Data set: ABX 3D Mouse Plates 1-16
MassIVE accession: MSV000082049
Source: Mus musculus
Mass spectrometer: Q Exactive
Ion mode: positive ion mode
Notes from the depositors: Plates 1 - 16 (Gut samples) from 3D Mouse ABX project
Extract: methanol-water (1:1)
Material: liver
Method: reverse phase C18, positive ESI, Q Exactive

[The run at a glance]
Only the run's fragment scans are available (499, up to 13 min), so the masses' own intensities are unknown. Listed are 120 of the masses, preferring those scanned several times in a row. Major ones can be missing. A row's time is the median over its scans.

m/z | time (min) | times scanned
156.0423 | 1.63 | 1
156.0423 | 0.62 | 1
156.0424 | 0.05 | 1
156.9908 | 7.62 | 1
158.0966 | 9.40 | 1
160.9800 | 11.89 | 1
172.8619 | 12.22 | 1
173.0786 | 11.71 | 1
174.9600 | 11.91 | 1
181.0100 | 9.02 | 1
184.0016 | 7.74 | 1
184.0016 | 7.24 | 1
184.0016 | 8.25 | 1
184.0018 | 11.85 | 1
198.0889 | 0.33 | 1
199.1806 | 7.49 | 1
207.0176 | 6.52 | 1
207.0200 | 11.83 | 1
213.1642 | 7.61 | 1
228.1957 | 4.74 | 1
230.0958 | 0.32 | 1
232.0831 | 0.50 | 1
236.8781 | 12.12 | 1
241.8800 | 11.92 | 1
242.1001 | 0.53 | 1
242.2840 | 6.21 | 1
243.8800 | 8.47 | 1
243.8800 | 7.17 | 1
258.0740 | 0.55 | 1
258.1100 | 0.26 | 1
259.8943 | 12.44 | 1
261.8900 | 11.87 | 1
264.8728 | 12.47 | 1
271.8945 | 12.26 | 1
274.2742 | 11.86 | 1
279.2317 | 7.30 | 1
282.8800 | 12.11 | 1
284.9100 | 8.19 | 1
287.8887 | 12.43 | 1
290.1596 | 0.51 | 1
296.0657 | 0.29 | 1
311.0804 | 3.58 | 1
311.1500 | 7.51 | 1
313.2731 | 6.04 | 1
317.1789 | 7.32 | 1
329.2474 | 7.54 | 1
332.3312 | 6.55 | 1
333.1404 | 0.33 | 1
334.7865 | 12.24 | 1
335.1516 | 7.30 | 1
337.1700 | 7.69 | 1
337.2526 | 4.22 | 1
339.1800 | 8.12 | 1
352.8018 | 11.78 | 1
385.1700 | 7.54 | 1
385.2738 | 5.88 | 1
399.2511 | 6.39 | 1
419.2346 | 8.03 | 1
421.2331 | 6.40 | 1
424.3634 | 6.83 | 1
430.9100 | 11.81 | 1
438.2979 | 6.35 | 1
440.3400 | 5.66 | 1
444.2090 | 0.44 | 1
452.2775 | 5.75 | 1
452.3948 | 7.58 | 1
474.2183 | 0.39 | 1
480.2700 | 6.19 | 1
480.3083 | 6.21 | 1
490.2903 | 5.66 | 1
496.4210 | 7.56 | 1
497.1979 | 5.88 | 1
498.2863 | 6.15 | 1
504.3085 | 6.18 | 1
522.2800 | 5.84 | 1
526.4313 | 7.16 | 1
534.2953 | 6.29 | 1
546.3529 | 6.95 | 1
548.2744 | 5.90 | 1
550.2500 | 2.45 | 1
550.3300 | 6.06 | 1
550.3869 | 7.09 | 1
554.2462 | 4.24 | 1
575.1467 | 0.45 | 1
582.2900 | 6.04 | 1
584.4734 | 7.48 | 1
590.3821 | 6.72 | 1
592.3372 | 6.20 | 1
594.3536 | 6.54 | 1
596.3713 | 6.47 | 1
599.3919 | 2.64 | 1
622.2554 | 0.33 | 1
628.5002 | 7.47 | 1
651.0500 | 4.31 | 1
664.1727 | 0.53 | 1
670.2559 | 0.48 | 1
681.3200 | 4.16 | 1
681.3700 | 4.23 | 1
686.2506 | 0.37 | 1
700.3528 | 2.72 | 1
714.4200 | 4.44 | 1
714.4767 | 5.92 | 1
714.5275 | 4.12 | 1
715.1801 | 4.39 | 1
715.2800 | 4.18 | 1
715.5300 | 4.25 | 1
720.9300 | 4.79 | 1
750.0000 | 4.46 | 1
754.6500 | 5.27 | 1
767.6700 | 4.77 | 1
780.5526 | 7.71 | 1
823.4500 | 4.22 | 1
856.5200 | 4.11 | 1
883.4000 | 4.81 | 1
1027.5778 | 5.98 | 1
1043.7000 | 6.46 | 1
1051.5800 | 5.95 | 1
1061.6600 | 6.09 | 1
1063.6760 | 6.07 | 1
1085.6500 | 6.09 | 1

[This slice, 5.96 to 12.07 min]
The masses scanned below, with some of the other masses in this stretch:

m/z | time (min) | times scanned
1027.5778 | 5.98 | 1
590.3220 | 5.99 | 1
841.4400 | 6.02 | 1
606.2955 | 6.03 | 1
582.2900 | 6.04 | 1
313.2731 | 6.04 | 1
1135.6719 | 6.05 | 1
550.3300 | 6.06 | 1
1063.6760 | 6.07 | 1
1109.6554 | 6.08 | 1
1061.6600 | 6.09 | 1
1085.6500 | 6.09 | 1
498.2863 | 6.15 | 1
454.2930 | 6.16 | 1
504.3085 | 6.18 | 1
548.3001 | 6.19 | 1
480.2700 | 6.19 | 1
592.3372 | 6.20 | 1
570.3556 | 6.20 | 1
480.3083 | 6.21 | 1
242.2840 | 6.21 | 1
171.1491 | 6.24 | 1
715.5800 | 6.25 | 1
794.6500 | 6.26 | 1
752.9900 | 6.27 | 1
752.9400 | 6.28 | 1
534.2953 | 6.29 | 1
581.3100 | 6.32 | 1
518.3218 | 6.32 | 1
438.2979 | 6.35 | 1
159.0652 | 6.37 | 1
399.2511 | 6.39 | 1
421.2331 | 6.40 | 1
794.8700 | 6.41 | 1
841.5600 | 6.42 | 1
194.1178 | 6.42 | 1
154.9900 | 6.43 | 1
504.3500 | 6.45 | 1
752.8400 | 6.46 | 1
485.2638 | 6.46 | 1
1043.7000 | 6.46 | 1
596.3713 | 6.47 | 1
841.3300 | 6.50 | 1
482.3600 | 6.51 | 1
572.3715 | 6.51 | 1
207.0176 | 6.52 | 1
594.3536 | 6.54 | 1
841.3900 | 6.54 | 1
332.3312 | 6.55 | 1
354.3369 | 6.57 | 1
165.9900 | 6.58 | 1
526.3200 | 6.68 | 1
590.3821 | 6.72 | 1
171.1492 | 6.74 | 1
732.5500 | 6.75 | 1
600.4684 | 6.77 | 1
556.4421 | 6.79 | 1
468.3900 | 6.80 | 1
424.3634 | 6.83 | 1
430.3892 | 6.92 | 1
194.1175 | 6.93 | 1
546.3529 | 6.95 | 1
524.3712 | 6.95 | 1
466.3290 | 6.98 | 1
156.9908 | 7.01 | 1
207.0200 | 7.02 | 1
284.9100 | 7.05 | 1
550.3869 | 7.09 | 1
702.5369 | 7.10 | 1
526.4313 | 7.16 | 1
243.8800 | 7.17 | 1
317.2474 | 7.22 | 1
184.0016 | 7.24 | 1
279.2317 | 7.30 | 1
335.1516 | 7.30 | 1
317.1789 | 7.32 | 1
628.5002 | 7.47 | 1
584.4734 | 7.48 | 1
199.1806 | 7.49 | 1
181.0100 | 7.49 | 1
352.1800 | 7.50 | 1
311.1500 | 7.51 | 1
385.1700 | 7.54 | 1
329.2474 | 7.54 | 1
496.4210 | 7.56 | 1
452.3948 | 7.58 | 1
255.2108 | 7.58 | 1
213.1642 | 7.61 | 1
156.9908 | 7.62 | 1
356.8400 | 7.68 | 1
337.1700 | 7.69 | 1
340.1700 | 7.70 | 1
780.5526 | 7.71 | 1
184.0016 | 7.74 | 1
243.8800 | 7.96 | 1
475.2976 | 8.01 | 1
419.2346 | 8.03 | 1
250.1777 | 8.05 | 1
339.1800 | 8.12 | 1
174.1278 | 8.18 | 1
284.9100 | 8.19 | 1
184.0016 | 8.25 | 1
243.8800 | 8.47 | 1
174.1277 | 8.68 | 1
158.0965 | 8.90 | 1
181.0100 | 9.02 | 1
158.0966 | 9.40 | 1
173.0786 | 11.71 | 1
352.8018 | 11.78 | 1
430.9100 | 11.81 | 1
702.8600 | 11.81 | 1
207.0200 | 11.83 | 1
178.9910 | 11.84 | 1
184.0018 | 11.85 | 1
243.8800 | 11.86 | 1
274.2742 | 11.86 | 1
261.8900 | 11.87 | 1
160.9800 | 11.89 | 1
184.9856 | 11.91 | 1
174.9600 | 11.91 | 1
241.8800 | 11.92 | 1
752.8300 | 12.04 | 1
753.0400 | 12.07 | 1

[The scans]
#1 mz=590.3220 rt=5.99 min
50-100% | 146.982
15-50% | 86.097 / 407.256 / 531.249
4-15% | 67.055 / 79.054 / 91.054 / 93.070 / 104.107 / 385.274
A weak lead: LPC 22:6, C30H50NO7P, [M+Na]+. (p = 0.60).
Peak formulas, by exact mass: 67.055 C5H7+; 79.054 C6H7+; 86.097 C5H12N+; 91.054 C7H7+; 93.070 C7H9+; 104.107 C5H14NO+; 146.982 C2H5NaO4P+; 385.274 C25H37O3+; 531.249 C27H41NaO7P+ loss of C3H9N

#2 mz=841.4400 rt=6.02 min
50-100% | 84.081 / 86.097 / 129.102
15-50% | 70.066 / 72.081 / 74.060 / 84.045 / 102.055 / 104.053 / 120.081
Fragments with one fitting formula: 129.102 C6H13N2O+, 120.081 C8H10N+, 102.055 C4H8NO2+, 86.097 C5H12N+, 84.081 C5H10N+, 84.045 C4H6NO+, 74.060 C3H8NO+, 72.081 C4H10N+, 70.066 C4H8N+. Commonly read as 120.081 (phenylalanine immonium), 86.097 (leucine or isoleucine immonium), 84.081 (lysine or pipecolate immonium), though other structures fit.

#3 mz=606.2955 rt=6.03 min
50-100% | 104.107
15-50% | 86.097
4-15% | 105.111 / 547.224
Appears at about the same time as scan 1, and the two masses fit one molecule, C30H50NO7P, as [M+Na]+ there and [M+K]+ here. Without that clue: Precursor loses C3H9N to 547.224. Fragments with one fitting formula: 104.107 C5H14NO+, 86.097 C5H12N+. Commonly read as 104.107 (choline), 86.097 (leucine or isoleucine immonium), though other structures fit.

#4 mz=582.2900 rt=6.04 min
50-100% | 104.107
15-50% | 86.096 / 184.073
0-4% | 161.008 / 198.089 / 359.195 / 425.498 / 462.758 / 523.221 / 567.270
Candidate ion formulas, none certain: C29H44NO11+ 0.34. Fragments with one fitting formula: 104.107 C5H14NO+, 86.096 C5H12N+. Commonly read as 104.107 (choline), though other structures fit.

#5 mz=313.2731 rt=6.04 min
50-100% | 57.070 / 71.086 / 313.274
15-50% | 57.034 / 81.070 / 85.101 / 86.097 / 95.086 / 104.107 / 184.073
Fragments with one fitting formula: 104.107 C5H14NO+, 95.086 C7H11+, 86.097 C5H12N+, 85.101 C6H13+, 81.070 C6H9+, 71.086 C5H11+, 57.070 C4H9+, 57.034 C3H5O+. Commonly read as 104.107 (choline), though other structures fit.

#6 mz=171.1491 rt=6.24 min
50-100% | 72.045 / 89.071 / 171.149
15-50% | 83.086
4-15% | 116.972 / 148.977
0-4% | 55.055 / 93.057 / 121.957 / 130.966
Tentatively 3-Cyclohexyl-1,1-dimethylurea, CN(C)C(=O)NC1CCCCC1 (C9H18N2O, [M+H]+). (p = 0.58).
Peak formulas, by exact mass: 72.045 C3H6NO+ loss of C6H13N; 83.086 C6H11+ loss of C3H8N2O; 89.071 C3H9N2O+ loss of C6H10; 171.149 C9H19N2O+ precursor
Possible structures for C9H18N2O [M+H]+ (probability): 3-Cyclohexyl-1,1-dimethylurea, CN(C)C(=O)NC1CCCCC1 (58%); other (42%)

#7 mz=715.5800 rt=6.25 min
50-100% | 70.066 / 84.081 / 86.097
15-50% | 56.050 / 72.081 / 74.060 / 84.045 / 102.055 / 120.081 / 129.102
Fragments with one fitting formula: 129.102 C6H13N2O+, 120.081 C8H10N+, 102.055 C4H8NO2+, 86.097 C5H12N+, 84.081 C5H10N+, 84.045 C4H6NO+, 74.060 C3H8NO+, 72.081 C4H10N+, 70.066 C4H8N+, 56.050 C3H6N+. Commonly read as 120.081 (phenylalanine immonium), 86.097 (leucine or isoleucine immonium), 84.081 (lysine or pipecolate immonium), though other structures fit.

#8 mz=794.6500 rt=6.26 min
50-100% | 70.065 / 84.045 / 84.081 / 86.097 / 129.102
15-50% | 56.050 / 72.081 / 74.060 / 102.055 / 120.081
Fragments with one fitting formula: 129.102 C6H13N2O+, 120.081 C8H10N+, 102.055 C4H8NO2+, 86.097 C5H12N+, 84.081 C5H10N+, 84.045 C4H6NO+, 74.060 C3H8NO+, 72.081 C4H10N+, 70.065 C4H8N+, 56.050 C3H6N+. Commonly read as 120.081 (phenylalanine immonium), 86.097 (leucine or isoleucine immonium), 84.081 (lysine or pipecolate immonium), though other structures fit.

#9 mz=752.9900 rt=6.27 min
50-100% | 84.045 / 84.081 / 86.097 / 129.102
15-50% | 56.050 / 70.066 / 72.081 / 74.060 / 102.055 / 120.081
Fragments with one fitting formula: 129.102 C6H13N2O+, 120.081 C8H10N+, 102.055 C4H8NO2+, 86.097 C5H12N+, 84.081 C5H10N+, 84.045 C4H6NO+, 74.060 C3H8NO+, 72.081 C4H10N+, 70.066 C4H8N+, 56.050 C3H6N+. Commonly read as 120.081 (phenylalanine immonium), 86.097 (leucine or isoleucine immonium), 84.081 (lysine or pipecolate immonium), though other structures fit.

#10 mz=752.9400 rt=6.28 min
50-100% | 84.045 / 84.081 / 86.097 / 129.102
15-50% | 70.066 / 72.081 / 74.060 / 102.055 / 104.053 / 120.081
Fragments with one fitting formula: 129.102 C6H13N2O+, 120.081 C8H10N+, 102.055 C4H8NO2+, 86.097 C5H12N+, 84.081 C5H10N+, 84.045 C4H6NO+, 74.060 C3H8NO+, 72.081 C4H10N+, 70.066 C4H8N+. Commonly read as 120.081 (phenylalanine immonium), 86.097 (leucine or isoleucine immonium), 84.081 (lysine or pipecolate immonium), though other structures fit.

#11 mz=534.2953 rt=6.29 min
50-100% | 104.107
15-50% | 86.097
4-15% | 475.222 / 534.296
Probably LPC 16:0, C24H50NO7P, as [M+K]+. (p = 0.82).
Peak formulas, by exact mass: 86.097 C5H12N+; 104.107 C5H14NO+; 475.222 C21H41KO7P+ loss of C3H9N; 534.296 C24H50KNO7P+ precursor

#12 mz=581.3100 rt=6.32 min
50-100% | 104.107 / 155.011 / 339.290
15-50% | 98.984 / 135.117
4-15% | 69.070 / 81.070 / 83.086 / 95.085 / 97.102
A weak lead: LPI 18:1, C27H51O12P, [M+H-H2O]+. (p = 0.51).
Peak formulas, by exact mass: 69.070 C5H9+; 81.070 C6H9+; 83.086 C6H11+; 95.085 C7H11+; 97.102 C7H13+; 98.984 H4O4P+; 135.117 C10H15+; 155.011 C3H8O5P+; 339.290 C21H39O3+

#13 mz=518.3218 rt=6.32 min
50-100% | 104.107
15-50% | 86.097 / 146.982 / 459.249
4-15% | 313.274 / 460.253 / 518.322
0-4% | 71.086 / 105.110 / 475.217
Comes out with scan 11, and the two masses fit one molecule, C24H50NO7P, as [M+K]+ there and [M+Na]+ here. [M+Na]+ of LPC 16:0, C24H50NO7P; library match, given at the level the spectrum supports. Belongs to lysophosphatidylcholine.
Peak formulas, by exact mass: 71.086 C5H11+; 86.097 C5H12N+; 104.107 C5H14NO+; 146.982 C2H5NaO4P+; 313.274 C19H37O3+; 459.249 C21H41NaO7P+ loss of C3H9N; 518.322 C24H50NNaO7P+ precursor

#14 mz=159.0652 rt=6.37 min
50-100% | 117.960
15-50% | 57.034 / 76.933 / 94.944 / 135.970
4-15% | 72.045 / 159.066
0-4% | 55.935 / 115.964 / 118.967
Reads as inorganic or metal-containing ion. (p = 0.80)

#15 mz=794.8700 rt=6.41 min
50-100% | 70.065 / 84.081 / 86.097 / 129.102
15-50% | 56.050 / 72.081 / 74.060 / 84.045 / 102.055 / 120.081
Fragments with one fitting formula: 129.102 C6H13N2O+, 120.081 C8H10N+, 102.055 C4H8NO2+, 86.097 C5H12N+, 84.081 C5H10N+, 84.045 C4H6NO+, 74.060 C3H8NO+, 72.081 C4H10N+, 70.065 C4H8N+, 56.050 C3H6N+. Commonly read as 120.081 (phenylalanine immonium), 86.097 (leucine or isoleucine immonium), 84.081 (lysine or pipecolate immonium), though other structures fit.

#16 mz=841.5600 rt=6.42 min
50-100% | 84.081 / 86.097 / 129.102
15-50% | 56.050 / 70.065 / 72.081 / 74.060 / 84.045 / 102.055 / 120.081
Fragments with one fitting formula: 129.102 C6H13N2O+, 120.081 C8H10N+, 102.055 C4H8NO2+, 86.097 C5H12N+, 84.081 C5H10N+, 84.045 C4H6NO+, 74.060 C3H8NO+, 72.081 C4H10N+, 70.065 C4H8N+, 56.050 C3H6N+. Commonly read as 120.081 (phenylalanine immonium), 86.097 (leucine or isoleucine immonium), 84.081 (lysine or pipecolate immonium), though other structures fit.

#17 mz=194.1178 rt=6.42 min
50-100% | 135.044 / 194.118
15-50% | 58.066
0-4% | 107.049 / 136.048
Tentatively (4-carboxyphenyl)methyl-trimethylazanium, C[N+](C)(C)Cc1ccc(C(=O)O)cc1 (C11H16NO2, [M]+). (p = 0.58).
Peak formulas, by exact mass: 58.066 C3H8N+ loss of C8H8O2; 135.044 C8H7O2+ loss of C3H9N; 194.118 C11H16NO2+ precursor
Possible structures for C11H16NO2 [M]+ (probability): (4-carboxyphenyl)methyl-trimethylazanium, C[N+](C)(C)Cc1ccc(C(=O)O)cc1 (58%); (3-carboxyphenyl)methyl-trimethylazanium, C[N+](C)(C)Cc1cccc(C(=O)O)c1 (6%); other (36%)

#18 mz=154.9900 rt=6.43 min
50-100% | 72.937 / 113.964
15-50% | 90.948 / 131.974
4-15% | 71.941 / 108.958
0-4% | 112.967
Reads as inorganic or metal-containing ion. (p = 0.80)

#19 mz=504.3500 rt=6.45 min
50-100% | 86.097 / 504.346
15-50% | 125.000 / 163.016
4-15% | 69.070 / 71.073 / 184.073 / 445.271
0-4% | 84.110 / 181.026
Candidate ion formulas, none certain: C24H51NNaO8+ 0.17. Fragments with one fitting formula: 86.097 C5H12N+.

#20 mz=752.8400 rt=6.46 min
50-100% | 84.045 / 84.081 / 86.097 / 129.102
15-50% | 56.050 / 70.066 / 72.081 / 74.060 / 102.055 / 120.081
Fragments with one fitting formula: 129.102 C6H13N2O+, 120.081 C8H10N+, 102.055 C4H8NO2+, 86.097 C5H12N+, 84.081 C5H10N+, 84.045 C4H6NO+, 74.060 C3H8NO+, 72.081 C4H10N+, 70.066 C4H8N+, 56.050 C3H6N+. Commonly read as 120.081 (phenylalanine immonium), 86.097 (leucine or isoleucine immonium), 84.081 (lysine or pipecolate immonium), though other structures fit.

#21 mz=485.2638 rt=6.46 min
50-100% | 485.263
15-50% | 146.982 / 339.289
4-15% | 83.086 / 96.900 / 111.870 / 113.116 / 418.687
Best ion formula, uncertain: C23H43NaO7P+. Another ion of the same compound would help confirm this. (p = 0.80).
Peak formulas, by exact mass: 83.086 C6H11+; 146.982 C2H5NaO4P+; 339.289 C21H39O3+ loss of C2H4NaO4P; 485.263 C23H43NaO7P+ precursor

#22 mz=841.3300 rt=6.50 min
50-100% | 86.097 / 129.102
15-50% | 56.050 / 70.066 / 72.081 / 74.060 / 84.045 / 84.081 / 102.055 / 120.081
Fragments with one fitting formula: 129.102 C6H13N2O+, 120.081 C8H10N+, 102.055 C4H8NO2+, 86.097 C5H12N+, 84.081 C5H10N+, 84.045 C4H6NO+, 74.060 C3H8NO+, 72.081 C4H10N+, 70.066 C4H8N+, 56.050 C3H6N+. Commonly read as 120.081 (phenylalanine immonium), 86.097 (leucine or isoleucine immonium), 84.081 (lysine or pipecolate immonium), though other structures fit.

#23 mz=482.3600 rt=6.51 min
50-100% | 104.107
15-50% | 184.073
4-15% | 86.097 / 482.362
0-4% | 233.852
Probably LPC O-16:0, C24H52NO6P, as [M+H]+. (p = 0.84).
Peak formulas, by exact mass: 86.097 C5H12N+; 104.107 C5H14NO+; 184.073 C5H15NO4P+; 482.362 C24H53NO6P+ precursor

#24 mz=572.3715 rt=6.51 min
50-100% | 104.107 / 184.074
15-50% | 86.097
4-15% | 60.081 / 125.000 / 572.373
LPC 22:4, C30H54NO7P, [M+H]+; lysophosphatidylcholine by its class-specific fragments.
Peak formulas, by exact mass: 60.081 C3H10N+; 86.097 C5H12N+; 104.107 C5H14NO+; 125.000 C2H6O4P+; 184.074 C5H15NO4P+; 572.373 C30H55NO7P+ precursor

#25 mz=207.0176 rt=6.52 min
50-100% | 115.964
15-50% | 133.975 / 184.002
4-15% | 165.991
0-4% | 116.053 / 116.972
Reads as inorganic or metal-containing ion. (p = 0.80)

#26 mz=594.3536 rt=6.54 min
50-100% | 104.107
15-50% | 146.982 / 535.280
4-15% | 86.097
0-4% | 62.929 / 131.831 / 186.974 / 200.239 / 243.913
Appears at about the same time as scan 24, and the two masses fit one molecule, C30H54NO7P, as [M+H]+ there and [M+Na]+ here. A weak lead: LPC 22:4, C30H54NO7P, [M+Na]+. (p = 0.62).
Peak formulas, by exact mass: 86.097 C5H12N+; 104.107 C5H14NO+; 146.982 C2H5NaO4P+; 535.280 C27H45NaO7P+ loss of C3H9N

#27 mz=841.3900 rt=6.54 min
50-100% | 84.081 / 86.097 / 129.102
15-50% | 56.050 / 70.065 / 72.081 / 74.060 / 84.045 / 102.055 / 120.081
Fragments with one fitting formula: 129.102 C6H13N2O+, 120.081 C8H10N+, 102.055 C4H8NO2+, 86.097 C5H12N+, 84.081 C5H10N+, 84.045 C4H6NO+, 74.060 C3H8NO+, 72.081 C4H10N+, 70.065 C4H8N+, 56.050 C3H6N+. Commonly read as 120.081 (phenylalanine immonium), 86.097 (leucine or isoleucine immonium), 84.081 (lysine or pipecolate immonium), though other structures fit.

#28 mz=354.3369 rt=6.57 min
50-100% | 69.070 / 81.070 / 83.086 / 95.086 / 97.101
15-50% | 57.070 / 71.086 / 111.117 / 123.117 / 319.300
Composition C22H44NO2+; not identified further. (p = 1.00).
Peak formulas, by exact mass: 57.070 C4H9+; 69.070 C5H9+; 71.086 C5H11+; 81.070 C6H9+; 83.086 C6H11+; 95.086 C7H11+; 97.101 C7H13+; 111.117 C8H15+; 123.117 C9H15+; 319.300 C22H39O+ loss of H2O + NH3

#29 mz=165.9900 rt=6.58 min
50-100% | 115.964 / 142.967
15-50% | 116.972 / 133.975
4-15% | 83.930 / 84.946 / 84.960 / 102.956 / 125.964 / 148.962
Reads as inorganic or metal-containing ion. (p = 0.80)

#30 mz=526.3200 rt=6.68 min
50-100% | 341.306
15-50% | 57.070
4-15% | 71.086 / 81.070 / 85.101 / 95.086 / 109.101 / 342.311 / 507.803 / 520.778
Fragments with one fitting formula: 109.101 C8H13+, 95.086 C7H11+, 85.101 C6H13+, 81.070 C6H9+, 71.086 C5H11+, 57.070 C4H9+.

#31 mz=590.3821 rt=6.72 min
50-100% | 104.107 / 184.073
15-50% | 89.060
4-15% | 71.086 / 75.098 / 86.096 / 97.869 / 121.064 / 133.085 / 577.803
Likely formula C30H56NO8P ([M+H]+, ion C30H57NO8P+). (p = 0.79). Class: Glycerophospholipids.
Peak formulas, by exact mass: 71.086 C5H11+; 86.096 C5H12N+; 104.107 C5H14NO+; 121.064 C8H9O+; 184.073 C5H15NO4P+

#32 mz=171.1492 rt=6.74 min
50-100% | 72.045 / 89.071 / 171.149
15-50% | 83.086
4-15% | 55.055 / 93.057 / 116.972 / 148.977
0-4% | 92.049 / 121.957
Tentatively 3-Cyclohexyl-1,1-dimethylurea, CN(C)C(=O)NC1CCCCC1 (C9H18N2O, [M+H]+). (p = 0.58).
Peak formulas, by exact mass: 55.055 C4H7+ loss of C5H12N2O; 72.045 C3H6NO+ loss of C6H13N; 83.086 C6H11+ loss of C3H8N2O; 89.071 C3H9N2O+ loss of C6H10; 171.149 C9H19N2O+ precursor
Possible structures for C9H18N2O [M+H]+ (probability): 3-Cyclohexyl-1,1-dimethylurea, CN(C)C(=O)NC1CCCCC1 (58%); other (42%)

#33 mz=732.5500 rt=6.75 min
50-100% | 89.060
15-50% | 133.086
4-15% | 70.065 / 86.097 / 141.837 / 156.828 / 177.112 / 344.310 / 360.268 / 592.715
Tentatively CCCCCCCCCCCCOCCOCCOCCOCCOCCOCCOCCOCCOCCOCCOCCOCCO or a related isomer (C36H74O13, [M+NH4]+). (p = 0.55). Class: Organooxygen compounds.
Peak formulas, by exact mass: 89.060 C4H9O2+; 133.086 C6H13O3+; 177.112 C8H17O4+; 360.268 C26H34N+

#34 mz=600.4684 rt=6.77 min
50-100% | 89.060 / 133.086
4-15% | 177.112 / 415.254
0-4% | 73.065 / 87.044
Likely Polidocanol, CCCCCCCCCCCCOCCOCCOCCOCCOCCOCCOCCOCCOCCO or a close isomer (C30H62O10, [M+NH4]+). (p = 0.87). Class: Organooxygen compounds.
Peak formulas, by exact mass: 89.060 C4H9O2+; 133.086 C6H13O3+; 177.112 C8H17O4+; 415.254 C18H39O10+ loss of C12H27N

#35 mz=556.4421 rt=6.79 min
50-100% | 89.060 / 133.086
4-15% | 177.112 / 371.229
Likely Octaethylene glycol monododecyl ether, CCCCCCCCCCCCOCCOCCOCCOCCOCCOCCOCCOCCO or a close isomer (C28H58O9, [M+NH4]+). (p = 0.74). Class: Organooxygen compounds.
Peak formulas, by exact mass: 89.060 C4H9O2+; 133.086 C6H13O3+; 177.112 C8H17O4+; 371.229 C16H35O9+ loss of C12H27N

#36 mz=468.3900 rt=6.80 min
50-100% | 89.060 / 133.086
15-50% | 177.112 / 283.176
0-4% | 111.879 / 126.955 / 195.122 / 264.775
Likely formula C24H50O7 ([M+NH4]+, ion C24H54NO7+). (p = 0.89). Class: Organooxygen compounds.
Peak formulas, by exact mass: 283.176 C12H27O7+ loss of C12H27N
Possible structures for C24H50O7 [M+NH4]+ (probability): Hexaethylene glycol monododecyl ether, CCCCCCCCCCCCOCCOCCOCCOCCOCCOCCO (15%); CCCCCCCCCCC(C)OCCOCCOCCOCCOCCOCCO (in silico) (5%); CCCCCCCC(CCCC)OCCOCCOCCOCCOCCOCCO (4%); other (76%)

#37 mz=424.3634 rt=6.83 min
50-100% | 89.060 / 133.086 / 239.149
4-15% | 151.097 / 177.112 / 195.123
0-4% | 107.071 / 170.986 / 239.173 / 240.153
Likely Laureth-5, CCCCCCCCCCCCOCCOCCOCCOCCOCCO or a close isomer (C22H46O6, [M+NH4]+). (p = 0.78). Class: Organooxygen compounds.
Peak formulas, by exact mass: 151.097 C6H15O4+; 195.123 C8H19O5+; 239.149 C10H23O6+ loss of C12H27N
Possible structures for C22H46O6 [M+NH4]+ (probability): Laureth-5, CCCCCCCCCCCCOCCOCCOCCOCCOCCO (49%); CCCCCCCCCCC(C)OCCOCCOCCOCCOCCO (17%); CCCCCCCCCC(CC)OCCOCCOCCOCCOCCO (9%); CCCCCCCC(CCCC)OCCOCCOCCOCCOCCO (4%); other (21%)

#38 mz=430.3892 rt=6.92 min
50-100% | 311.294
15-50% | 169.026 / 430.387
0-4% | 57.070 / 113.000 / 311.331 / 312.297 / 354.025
Best ion formula, uncertain: C25H52NO4+. (p = 0.87).
Peak formulas, by exact mass: 311.294 C20H39O2+ loss of C5H13NO2; 430.387 C25H52NO4+ precursor
Possible structures for C25H52NO4 [M]+ (probability): bis(2-hydroxyethyl)-methyl-(2-octadecanoyloxyethyl)azanium, CCCCCCCCCCCCCCCCCC(=O)OCC[N+](C)(CCO)CCO (45%); other (55%)

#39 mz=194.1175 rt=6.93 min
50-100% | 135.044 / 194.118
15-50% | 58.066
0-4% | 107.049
Tentatively (4-carboxyphenyl)methyl-trimethylazanium, C[N+](C)(C)Cc1ccc(C(=O)O)cc1 (C11H16NO2, [M]+). (p = 0.58).
Peak formulas, by exact mass: 58.066 C3H8N+ loss of C8H8O2; 107.049 C7H7O+ loss of C4H9NO; 135.044 C8H7O2+ loss of C3H9N; 194.118 C11H16NO2+ precursor
Possible structures for C11H16NO2 [M]+ (probability): (4-carboxyphenyl)methyl-trimethylazanium, C[N+](C)(C)Cc1ccc(C(=O)O)cc1 (58%); (3-carboxyphenyl)methyl-trimethylazanium, C[N+](C)(C)Cc1cccc(C(=O)O)c1 (6%); other (36%)

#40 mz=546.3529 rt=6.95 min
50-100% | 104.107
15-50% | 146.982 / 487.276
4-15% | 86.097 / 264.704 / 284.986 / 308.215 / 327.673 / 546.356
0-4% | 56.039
A weak lead: LPC 18:0, C26H54NO7P, [M+Na]+. (p = 0.61).
Peak formulas, by exact mass: 86.097 C5H12N+; 104.107 C5H14NO+; 146.982 C2H5NaO4P+; 546.356 C26H54NNaO7P+ precursor

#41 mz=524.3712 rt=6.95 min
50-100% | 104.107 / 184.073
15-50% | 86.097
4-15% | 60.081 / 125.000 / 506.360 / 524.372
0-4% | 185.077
Appears at about the same time as scan 40, and the two masses fit one molecule, C26H54NO7P, as [M+Na]+ there and [M+H]+ here. [M+H]+ of LPC 18:0, C26H54NO7P (rule-based lipid annotation).
Peak formulas, by exact mass: 60.081 C3H10N+; 86.097 C5H12N+; 104.107 C5H14NO+; 125.000 C2H6O4P+; 184.073 C5H15NO4P+; 506.360 C26H53NO6P+ loss of H2O; 524.372 C26H55NO7P+ precursor

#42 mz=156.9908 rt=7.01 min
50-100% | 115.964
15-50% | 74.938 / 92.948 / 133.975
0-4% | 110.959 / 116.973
Reads as inorganic or metal-containing ion. (p = 0.80)

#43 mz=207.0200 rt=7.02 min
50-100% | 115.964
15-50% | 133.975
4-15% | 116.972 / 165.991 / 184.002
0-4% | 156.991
Reads as inorganic or metal-containing ion. This scan alone may not settle the call. (p = 0.78)

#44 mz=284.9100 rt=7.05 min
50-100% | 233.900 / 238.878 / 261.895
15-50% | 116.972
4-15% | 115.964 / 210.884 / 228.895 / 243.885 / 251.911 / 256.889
Reads as inorganic or metal-containing ion. (p = 0.80)

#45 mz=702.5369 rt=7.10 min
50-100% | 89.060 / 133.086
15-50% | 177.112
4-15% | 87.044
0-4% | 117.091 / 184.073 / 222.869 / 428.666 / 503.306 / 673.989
Likely formula C35H72O12 ([M+NH4]+, ion C35H76NO12+). (p = 0.86). Class: Organooxygen compounds.
Peak formulas, by exact mass: 87.044 C4H7O2+; 89.060 C4H9O2+; 133.086 C6H13O3+; 177.112 C8H17O4+
Possible structures for C35H72O12 [M+NH4]+ (probability): CCCCCCCCCCCCCOCCOCCOCCOCCOCCOCCOCCOCCOCCOCCOCCO (46%); CC(C)CCCCCCCCCCOCCOCCOCCOCCOCCOCCOCCOCCOCCOCCOCCO (4%); other (50%)

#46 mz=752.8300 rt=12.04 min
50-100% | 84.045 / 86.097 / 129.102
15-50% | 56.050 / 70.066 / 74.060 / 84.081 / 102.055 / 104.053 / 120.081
Fragments with one fitting formula: 129.102 C6H13N2O+, 120.081 C8H10N+, 102.055 C4H8NO2+, 86.097 C5H12N+, 84.081 C5H10N+, 84.045 C4H6NO+, 74.060 C3H8NO+, 70.066 C4H8N+, 56.050 C3H6N+. Commonly read as 120.081 (phenylalanine immonium), 86.097 (leucine or isoleucine immonium), 84.081 (lysine or pipecolate immonium), though other structures fit.

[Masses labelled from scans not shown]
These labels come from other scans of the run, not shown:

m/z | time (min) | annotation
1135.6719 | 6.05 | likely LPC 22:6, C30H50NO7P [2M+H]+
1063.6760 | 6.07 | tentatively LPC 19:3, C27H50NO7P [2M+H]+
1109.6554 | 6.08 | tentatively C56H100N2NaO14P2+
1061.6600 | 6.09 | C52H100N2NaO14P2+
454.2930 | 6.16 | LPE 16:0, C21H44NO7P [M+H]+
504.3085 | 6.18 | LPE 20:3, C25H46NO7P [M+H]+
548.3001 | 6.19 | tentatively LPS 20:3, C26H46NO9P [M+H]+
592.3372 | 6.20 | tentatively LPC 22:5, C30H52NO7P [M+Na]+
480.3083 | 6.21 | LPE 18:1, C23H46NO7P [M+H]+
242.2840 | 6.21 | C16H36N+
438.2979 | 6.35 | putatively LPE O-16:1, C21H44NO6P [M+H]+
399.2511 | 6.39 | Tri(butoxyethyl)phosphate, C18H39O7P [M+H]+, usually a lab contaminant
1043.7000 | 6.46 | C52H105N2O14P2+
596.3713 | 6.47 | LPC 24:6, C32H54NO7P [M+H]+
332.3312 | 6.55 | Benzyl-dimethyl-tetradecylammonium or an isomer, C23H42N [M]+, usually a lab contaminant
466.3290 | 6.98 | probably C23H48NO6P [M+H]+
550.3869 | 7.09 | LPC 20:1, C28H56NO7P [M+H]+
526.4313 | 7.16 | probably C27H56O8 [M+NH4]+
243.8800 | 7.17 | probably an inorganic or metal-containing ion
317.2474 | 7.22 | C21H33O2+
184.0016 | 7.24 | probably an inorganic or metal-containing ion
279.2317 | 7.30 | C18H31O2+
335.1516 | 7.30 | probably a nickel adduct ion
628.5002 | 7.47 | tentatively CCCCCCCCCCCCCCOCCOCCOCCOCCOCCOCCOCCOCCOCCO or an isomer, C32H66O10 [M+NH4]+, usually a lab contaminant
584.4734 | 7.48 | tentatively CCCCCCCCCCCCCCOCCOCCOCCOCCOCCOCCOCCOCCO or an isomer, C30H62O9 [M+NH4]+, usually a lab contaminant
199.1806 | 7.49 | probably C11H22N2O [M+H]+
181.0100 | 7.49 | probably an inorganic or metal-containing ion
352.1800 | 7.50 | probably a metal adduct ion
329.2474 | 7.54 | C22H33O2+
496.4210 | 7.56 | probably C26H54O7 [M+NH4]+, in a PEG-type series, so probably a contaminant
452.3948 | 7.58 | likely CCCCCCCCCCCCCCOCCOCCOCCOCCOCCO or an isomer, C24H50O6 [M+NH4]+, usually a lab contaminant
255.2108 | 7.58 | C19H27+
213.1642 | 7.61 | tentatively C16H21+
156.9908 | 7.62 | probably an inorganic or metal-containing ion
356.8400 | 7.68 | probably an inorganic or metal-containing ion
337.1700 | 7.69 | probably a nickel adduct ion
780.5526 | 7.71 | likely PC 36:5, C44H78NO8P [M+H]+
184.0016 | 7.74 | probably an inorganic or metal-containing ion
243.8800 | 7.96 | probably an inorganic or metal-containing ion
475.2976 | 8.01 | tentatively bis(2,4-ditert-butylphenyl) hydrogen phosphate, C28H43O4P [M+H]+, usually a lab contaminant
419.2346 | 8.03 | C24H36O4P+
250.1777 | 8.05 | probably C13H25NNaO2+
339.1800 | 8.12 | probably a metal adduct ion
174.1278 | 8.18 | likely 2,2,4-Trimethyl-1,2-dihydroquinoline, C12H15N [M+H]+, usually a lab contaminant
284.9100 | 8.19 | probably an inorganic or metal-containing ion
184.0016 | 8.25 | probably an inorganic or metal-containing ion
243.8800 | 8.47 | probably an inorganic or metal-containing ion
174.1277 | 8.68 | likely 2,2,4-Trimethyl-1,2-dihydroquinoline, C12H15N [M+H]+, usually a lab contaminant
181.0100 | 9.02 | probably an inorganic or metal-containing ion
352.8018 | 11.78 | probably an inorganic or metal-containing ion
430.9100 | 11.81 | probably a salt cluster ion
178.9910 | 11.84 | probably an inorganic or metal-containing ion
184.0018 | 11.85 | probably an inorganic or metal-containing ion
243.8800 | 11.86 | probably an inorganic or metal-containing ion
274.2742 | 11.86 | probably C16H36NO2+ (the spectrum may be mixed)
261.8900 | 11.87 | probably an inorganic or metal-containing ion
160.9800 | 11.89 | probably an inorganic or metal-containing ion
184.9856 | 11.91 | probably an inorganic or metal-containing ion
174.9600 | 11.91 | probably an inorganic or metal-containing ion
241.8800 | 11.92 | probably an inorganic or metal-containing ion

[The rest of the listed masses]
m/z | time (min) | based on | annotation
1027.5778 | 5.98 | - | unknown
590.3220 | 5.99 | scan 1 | tentatively LPC 22:6, C30H50NO7P [M+Na]+
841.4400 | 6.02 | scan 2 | unknown
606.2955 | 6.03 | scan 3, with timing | probably [M+K]+ of the molecule that gives 1135.6719 (likely LPC 22:6)
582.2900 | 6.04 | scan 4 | unknown
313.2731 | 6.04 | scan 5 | unknown
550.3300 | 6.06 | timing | probably [M+H-H2O]+ of the molecule that gives 1135.6719 (likely LPC 22:6)
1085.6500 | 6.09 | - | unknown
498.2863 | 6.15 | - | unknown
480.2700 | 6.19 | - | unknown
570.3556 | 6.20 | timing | probably [M+H]+ of the molecule that gives 592.3372 (tentatively LPC 22:5)
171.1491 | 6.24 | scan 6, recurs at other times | tentatively 3-Cyclohexyl-1,1-dimethylurea, C9H18N2O [M+H]+ (perhaps background, or a peak's tail)
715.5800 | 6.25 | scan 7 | unknown
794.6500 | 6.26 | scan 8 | unknown
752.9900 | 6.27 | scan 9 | unknown
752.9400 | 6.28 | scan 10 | unknown
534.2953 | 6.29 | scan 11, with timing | probably [M+K]+ of the molecule that gives 518.3218 (putatively LPC 16:0)
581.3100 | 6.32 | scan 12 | tentatively LPI 18:1, C27H51O12P [M+H-H2O]+
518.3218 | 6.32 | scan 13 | putatively LPC 16:0, C24H50NO7P [M+Na]+
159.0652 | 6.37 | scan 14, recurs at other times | probably an inorganic or metal-containing ion (perhaps background, or a peak's tail)
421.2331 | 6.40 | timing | probably [M+Na]+ of the molecule that gives 399.2511 (Tri(butoxyethyl)phosphate), usually a lab contaminant
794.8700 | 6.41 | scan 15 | unknown
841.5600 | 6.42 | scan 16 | unknown
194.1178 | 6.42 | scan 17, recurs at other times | tentatively (4-carboxyphenyl)methyl-trimethylazanium, C11H16NO2 [M]+, usually a lab contaminant (perhaps background, or a peak's tail)
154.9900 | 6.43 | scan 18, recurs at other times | probably an inorganic or metal-containing ion (perhaps background, or a peak's tail)
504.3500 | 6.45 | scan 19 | unknown
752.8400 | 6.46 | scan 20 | unknown
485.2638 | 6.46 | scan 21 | tentatively C23H43NaO7P+
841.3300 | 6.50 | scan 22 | unknown
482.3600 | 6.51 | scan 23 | likely LPC O-16:0, C24H52NO6P [M+H]+
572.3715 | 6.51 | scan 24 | LPC 22:4, C30H54NO7P [M+H]+
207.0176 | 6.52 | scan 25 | probably an inorganic or metal-containing ion
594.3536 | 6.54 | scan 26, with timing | probably [M+Na]+ of the molecule that gives 572.3715 (LPC 22:4)
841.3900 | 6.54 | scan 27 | unknown
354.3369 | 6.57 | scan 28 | C22H44NO2+
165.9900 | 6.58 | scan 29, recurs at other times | probably an inorganic or metal-containing ion (perhaps background, or a peak's tail)
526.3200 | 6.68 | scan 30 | unknown
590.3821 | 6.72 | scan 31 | probably C30H56NO8P [M+H]+
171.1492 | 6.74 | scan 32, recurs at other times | tentatively 3-Cyclohexyl-1,1-dimethylurea, C9H18N2O [M+H]+ (perhaps background, or a peak's tail)
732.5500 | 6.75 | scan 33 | tentatively CCCCCCCCCCCCOCCOCCOCCOCCOCCOCCOCCOCCOCCOCCOCCOCCO or an isomer, C36H74O13 [M+NH4]+, usually a lab contaminant
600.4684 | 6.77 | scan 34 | likely Polidocanol or an isomer, C30H62O10 [M+NH4]+, usually a lab contaminant
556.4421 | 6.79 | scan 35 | likely Octaethylene glycol monododecyl ether or an isomer, C28H58O9 [M+NH4]+, usually a lab contaminant
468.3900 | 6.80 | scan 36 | probably C24H50O7 [M+NH4]+, in a PEG-type series, so probably a contaminant
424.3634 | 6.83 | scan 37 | likely Laureth-5 or an isomer, C22H46O6 [M+NH4]+, usually a lab contaminant
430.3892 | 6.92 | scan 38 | tentatively C25H52NO4+
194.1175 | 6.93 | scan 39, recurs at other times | tentatively (4-carboxyphenyl)methyl-trimethylazanium, C11H16NO2 [M]+, usually a lab contaminant (perhaps background, or a peak's tail)
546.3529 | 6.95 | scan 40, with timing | probably [M+Na]+ of the molecule that gives 524.3712 (LPC 18:0)
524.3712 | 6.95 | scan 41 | LPC 18:0, C26H54NO7P [M+H]+
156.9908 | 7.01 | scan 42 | probably an inorganic or metal-containing ion
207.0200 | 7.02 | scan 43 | probably an inorganic or metal-containing ion
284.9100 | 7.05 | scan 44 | probably an inorganic or metal-containing ion
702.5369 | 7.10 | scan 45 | probably C35H72O12 [M+NH4]+
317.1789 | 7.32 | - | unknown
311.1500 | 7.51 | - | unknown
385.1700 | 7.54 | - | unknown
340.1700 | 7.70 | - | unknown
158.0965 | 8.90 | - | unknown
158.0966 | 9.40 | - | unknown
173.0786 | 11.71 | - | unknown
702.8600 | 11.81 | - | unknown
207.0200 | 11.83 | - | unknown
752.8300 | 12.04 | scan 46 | unknown
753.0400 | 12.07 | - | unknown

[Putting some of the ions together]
- At 6.05 min, 3 masses probably come from one molecule, likely LPC 22:6 (C30H50NO7P): 1135.6719 [2M+H]+, 606.2955 [M+K]+ and 550.3300 [M+H-H2O]+.
- At 6.20 min, 2 masses probably come from one molecule, tentatively LPC 22:5 (C30H52NO7P): 592.3372 [M+Na]+ and 570.3556 [M+H]+.
- At 6.32 min, 2 masses probably come from one molecule, putatively LPC 16:0 (C24H50NO7P): 518.3218 [M+Na]+ and 534.2953 [M+K]+.
- At 6.39 min, 2 masses probably come from one molecule, Tri(butoxyethyl)phosphate (C18H39O7P), usually a lab contaminant: 399.2511 [M+H]+ and 421.2331 [M+Na]+.
- At 6.51 min, 2 masses probably come from one molecule, LPC 22:4 (C30H54NO7P): 572.3715 [M+H]+ and 594.3536 [M+Na]+.
- At 6.95 min, 2 masses probably come from one molecule, LPC 18:0 (C26H54NO7P): 524.3712 [M+H]+ and 546.3529 [M+Na]+.